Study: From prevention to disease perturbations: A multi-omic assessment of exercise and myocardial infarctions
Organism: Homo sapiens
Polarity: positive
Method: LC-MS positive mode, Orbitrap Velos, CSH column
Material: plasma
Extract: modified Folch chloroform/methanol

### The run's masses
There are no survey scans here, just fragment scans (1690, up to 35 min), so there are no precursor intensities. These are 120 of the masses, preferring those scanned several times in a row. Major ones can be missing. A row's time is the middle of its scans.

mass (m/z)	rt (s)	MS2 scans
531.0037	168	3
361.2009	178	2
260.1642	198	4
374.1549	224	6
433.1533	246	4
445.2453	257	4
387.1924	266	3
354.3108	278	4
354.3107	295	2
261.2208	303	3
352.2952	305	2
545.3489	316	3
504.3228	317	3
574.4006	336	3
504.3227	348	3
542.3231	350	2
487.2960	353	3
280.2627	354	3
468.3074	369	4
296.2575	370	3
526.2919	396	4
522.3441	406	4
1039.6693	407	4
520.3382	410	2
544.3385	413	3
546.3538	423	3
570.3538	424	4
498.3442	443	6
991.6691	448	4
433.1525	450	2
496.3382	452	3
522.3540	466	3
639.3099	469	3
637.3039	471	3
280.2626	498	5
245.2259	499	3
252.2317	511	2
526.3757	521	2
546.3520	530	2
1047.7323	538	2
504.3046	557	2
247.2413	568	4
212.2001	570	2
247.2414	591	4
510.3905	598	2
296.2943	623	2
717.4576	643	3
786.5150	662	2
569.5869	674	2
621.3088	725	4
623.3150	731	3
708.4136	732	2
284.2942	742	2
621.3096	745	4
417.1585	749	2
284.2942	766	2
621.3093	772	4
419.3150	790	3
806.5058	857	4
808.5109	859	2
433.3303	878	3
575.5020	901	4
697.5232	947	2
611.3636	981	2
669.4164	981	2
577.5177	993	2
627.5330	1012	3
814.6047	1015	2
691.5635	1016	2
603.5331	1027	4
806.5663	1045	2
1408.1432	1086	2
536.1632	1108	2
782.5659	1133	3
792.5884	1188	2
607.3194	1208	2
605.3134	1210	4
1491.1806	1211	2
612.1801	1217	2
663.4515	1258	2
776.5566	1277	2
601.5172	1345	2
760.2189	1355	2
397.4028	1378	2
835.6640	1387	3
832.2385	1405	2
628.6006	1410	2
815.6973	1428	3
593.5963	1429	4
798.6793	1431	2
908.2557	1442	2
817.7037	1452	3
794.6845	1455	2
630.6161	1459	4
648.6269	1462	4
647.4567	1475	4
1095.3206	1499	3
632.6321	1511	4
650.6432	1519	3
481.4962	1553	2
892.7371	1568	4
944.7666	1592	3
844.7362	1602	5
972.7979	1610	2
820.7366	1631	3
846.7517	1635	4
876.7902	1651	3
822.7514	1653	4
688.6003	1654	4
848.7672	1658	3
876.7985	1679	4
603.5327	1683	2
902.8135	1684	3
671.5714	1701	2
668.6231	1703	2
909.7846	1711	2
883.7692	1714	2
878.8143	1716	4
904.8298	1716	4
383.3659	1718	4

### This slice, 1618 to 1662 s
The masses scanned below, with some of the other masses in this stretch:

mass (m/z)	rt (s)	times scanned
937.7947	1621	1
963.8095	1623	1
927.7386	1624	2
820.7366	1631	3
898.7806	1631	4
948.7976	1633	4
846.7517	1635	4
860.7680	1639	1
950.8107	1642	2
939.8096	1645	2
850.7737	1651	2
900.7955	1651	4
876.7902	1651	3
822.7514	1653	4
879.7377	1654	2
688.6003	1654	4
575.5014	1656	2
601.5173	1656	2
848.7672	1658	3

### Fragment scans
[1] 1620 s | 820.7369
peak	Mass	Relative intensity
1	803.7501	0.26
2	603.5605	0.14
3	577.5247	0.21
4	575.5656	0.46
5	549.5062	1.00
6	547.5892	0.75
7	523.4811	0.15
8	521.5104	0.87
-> The ion is C51H98NO6+. A better scan would help confirm this.

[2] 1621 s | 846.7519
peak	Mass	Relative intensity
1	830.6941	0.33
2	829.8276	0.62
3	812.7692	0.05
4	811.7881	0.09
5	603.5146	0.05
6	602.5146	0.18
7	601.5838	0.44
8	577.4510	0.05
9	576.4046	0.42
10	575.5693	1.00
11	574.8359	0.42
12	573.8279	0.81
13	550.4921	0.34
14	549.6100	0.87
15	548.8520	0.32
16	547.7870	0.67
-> Best ion formula, uncertain: C53H100NO6+. Some main peaks are unassigned, so the spectrum may be mixed.

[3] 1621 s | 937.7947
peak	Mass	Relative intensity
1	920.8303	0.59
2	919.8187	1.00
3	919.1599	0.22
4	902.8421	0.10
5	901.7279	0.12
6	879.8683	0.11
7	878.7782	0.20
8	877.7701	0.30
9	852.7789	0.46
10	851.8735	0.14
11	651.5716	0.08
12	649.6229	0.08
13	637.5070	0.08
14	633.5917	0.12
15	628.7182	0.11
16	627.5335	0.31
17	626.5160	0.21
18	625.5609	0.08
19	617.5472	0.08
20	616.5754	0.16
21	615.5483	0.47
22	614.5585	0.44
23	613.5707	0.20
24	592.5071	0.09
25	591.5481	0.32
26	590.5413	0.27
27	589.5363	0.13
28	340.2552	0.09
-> Best ion formula, uncertain: C59H105N2O6+. This ion alone may not settle the call. Estimated probability 0.89.
Peaks: m/z 852.7789 C56H102NO4+ (loss of C3H3NO2) | m/z 651.5716 C44H75O3+ | m/z 649.6229 C41H81N2O3+ | m/z 633.5917 C40H77N2O3+ | m/z 627.5335 C41H71O4+ | m/z 626.5160 C40H68NO4+ | m/z 617.5472 C35H73N2O6+ | m/z 615.5483 C44H71O+ | m/z 613.5707 C45H73+ | m/z 592.5071 C40H66NO2+ | m/z 591.5481 C42H71O+ | m/z 590.5413 C42H70O+•

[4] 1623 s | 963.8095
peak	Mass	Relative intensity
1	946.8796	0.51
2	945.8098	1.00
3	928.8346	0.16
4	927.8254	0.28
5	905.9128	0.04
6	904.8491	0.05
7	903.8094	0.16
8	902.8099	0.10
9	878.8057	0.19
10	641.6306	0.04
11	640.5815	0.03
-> Best ion formula, uncertain: C61H107N2O6+. This ion alone may not settle the call.

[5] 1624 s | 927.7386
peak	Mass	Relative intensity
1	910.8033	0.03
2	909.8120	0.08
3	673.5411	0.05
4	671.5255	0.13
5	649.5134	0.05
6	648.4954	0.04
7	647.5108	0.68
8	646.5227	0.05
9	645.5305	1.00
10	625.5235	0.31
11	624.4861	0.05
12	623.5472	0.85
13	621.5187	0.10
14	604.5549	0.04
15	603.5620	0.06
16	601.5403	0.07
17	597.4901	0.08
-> The ion is C59H100NaO6+. A better scan would help confirm this.

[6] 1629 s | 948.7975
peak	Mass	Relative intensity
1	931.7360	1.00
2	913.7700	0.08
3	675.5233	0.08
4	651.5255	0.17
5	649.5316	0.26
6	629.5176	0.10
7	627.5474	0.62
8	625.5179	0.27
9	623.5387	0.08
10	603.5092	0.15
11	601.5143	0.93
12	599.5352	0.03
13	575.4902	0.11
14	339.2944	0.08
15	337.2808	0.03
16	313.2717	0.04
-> The ion is C61H106NO6+.

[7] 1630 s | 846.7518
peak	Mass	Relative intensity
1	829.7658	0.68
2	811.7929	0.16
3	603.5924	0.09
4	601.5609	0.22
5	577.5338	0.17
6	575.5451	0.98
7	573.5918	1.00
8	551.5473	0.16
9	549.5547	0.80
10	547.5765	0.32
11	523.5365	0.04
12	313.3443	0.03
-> The ion is C53H100NO6+. A better scan would help confirm this.

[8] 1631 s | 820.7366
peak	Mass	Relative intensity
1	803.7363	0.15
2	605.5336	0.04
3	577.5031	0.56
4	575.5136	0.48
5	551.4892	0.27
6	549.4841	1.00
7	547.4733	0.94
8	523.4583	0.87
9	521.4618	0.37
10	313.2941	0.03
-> The ion is C51H98NO6+. Estimated probability 1.00. Class: Glycerolipids.
Peaks: m/z 803.7363 C51H97NO5+• | m/z 547.4733 C35H63O4+

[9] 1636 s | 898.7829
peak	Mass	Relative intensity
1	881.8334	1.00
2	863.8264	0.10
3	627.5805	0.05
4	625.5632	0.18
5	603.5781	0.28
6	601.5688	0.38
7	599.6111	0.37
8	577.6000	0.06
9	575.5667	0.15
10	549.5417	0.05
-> Best ion formula, uncertain: C57H104NO6+.

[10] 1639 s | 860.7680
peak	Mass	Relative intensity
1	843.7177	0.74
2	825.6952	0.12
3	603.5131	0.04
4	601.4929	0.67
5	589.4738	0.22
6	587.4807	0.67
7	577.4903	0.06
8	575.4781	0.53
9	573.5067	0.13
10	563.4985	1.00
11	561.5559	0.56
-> The ion is C54H102NO6+. A better scan would help confirm this. Some main peaks are unassigned, so the spectrum may be mixed.

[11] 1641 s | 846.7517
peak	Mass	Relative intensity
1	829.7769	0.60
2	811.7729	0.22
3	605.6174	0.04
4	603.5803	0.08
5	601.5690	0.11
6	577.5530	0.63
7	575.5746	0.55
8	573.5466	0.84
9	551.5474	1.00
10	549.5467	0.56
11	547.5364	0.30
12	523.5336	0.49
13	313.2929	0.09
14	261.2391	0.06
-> Best ion formula, uncertain: C53H100NO6+.

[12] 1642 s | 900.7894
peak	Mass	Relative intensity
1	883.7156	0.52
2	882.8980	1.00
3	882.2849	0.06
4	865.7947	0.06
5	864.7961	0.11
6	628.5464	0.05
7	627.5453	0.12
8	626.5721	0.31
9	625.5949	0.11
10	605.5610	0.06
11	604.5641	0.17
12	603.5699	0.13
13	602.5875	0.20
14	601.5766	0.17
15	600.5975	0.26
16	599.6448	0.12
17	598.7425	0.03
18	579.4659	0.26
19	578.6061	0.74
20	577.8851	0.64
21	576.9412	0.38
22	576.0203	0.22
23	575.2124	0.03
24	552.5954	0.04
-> Best ion formula, uncertain: C57H104NO6+. The selected precursor is its M+2 isotope peak.

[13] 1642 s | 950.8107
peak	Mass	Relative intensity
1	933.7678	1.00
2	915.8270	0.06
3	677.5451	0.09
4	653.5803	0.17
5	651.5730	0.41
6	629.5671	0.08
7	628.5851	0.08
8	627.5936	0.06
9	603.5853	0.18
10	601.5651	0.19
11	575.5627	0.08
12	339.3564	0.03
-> Best ion formula, uncertain: C61H108NO6+. A better scan would help confirm this. Some main peaks are unassigned, so the spectrum may be mixed.

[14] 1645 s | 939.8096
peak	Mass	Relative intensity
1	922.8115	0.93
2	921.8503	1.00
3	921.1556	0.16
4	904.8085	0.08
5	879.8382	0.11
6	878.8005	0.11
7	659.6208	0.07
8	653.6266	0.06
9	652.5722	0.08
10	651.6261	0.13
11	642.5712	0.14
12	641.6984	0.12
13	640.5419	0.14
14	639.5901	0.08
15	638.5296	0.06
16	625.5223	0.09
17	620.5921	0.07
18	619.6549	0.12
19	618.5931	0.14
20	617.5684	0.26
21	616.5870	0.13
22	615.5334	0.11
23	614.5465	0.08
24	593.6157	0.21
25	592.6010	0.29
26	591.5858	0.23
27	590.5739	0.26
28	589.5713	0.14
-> Best ion formula, uncertain: C59H107N2O6+. This ion alone may not settle the call. Estimated probability 0.69.
Peaks: m/z 922.8115 C59H106N2O5+• | m/z 651.6261 C42H83O4+ | m/z 642.5712 C41H74N2O3+• | m/z 640.5419 C42H72O4+• | m/z 639.5901 C40H79O5+ | m/z 616.5870 C37H78NO5+ | m/z 615.5334 C40H71O4+ | m/z 592.6010 C39H78NO2+ | m/z 591.5858 C43H75+ | m/z 589.5713 C43H73+

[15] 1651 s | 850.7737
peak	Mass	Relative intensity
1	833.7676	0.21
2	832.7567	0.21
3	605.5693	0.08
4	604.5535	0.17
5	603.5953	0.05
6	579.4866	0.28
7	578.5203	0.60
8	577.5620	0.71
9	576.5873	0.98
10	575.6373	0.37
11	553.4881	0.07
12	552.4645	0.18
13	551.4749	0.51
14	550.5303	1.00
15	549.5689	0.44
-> Best ion formula, uncertain: C53H102NO6+. The selected precursor is its M+2 isotope peak.

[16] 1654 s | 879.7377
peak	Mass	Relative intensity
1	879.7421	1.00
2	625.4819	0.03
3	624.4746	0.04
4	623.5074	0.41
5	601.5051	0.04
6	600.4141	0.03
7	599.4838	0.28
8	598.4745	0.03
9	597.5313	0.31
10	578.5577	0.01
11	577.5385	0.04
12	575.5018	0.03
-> The ion is C55H100NaO6+. A better scan would help confirm this.

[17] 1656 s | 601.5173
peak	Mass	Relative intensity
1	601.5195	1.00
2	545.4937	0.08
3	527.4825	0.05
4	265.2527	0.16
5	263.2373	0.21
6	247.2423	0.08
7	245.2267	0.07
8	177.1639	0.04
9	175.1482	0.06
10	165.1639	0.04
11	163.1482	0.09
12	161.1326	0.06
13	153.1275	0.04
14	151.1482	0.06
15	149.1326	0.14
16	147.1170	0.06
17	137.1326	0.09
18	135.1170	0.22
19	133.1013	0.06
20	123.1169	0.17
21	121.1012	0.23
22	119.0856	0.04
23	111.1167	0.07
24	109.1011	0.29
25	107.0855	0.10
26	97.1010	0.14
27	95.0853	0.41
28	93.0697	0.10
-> Best ion formula, uncertain: C39H69O4+. Estimated probability 0.85.
Peaks: m/z 601.5195 precursor | m/z 545.4937 C36H65O3+ (loss of C3H4O) | m/z 527.4825 C36H63O2+ (loss of C3H6O2) | m/z 265.2527 C18H33O+ | m/z 263.2373 C18H31O+ | m/z 247.2423 C18H31+ | m/z 245.2267 C18H29+ | m/z 177.1639 C13H21+ | m/z 175.1482 C13H19+ | m/z 165.1639 C12H21+ | m/z 163.1482 C12H19+ | m/z 161.1326 C12H17+ | m/z 153.1275 C10H17O+ | m/z 151.1482 C11H19+ | m/z 149.1326 C11H17+ | m/z 147.1170 C11H15+ | m/z 137.1326 C10H17+ | m/z 135.1170 C10H15+ | m/z 133.1013 C10H13+ | m/z 123.1169 C9H15+ | m/z 121.1012 C9H13+ | m/z 119.0856 C9H11+ | m/z 111.1167 C8H15+ | m/z 109.1011 C8H13+ | m/z 107.0855 C8H11+ | m/z 97.1010 C7H13+ | m/z 95.0853 C7H11+ | m/z 93.0697 C7H9+

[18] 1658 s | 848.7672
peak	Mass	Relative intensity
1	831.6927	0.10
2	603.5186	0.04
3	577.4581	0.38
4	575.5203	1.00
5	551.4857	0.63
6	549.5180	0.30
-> The ion is C53H102NO6+. A better scan would help confirm this.

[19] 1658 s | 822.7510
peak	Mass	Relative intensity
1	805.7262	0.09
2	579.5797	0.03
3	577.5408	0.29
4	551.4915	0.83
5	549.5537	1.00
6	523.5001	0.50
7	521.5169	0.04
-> Best ion formula, uncertain: C51H100NO6+.

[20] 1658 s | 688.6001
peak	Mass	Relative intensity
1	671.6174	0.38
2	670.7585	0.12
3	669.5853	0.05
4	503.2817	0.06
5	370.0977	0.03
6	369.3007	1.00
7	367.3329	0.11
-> Best ion formula, uncertain: C47H78NO2+. A better scan would help confirm this.

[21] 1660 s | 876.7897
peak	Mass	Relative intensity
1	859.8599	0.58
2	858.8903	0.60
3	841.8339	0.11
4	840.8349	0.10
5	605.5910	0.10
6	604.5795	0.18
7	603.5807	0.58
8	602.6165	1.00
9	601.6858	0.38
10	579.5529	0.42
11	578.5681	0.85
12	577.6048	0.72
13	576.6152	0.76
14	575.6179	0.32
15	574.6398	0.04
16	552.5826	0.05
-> Best ion formula, uncertain: C55H104NO6+. The selected precursor is its M+2 isotope peak.

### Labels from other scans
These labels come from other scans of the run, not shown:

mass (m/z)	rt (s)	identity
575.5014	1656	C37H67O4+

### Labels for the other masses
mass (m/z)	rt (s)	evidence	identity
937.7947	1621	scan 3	tentatively C59H105N2O6+
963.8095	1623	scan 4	tentatively C61H107N2O6+
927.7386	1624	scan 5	probably C59H100NaO6+
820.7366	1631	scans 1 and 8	probably C51H98NO6+
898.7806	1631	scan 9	tentatively C57H104NO6+
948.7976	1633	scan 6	probably C61H106NO6+
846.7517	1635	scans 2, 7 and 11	tentatively C53H100NO6+ (the spectrum may be mixed)
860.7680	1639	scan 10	probably C54H102NO6+ (the spectrum may be mixed)
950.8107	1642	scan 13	tentatively C61H108NO6+ (the spectrum may be mixed)
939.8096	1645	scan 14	tentatively C59H107N2O6+
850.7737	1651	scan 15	perhaps an isotope peak of C53H102NO6+
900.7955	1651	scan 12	perhaps an isotope peak of C57H104NO6+
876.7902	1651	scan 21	perhaps an isotope peak of C55H104NO6+
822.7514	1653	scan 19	tentatively C51H100NO6+
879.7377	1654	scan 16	probably C55H100NaO6+
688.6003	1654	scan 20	tentatively C47H78NO2+
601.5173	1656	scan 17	tentatively C39H69O4+
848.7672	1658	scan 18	probably C53H102NO6+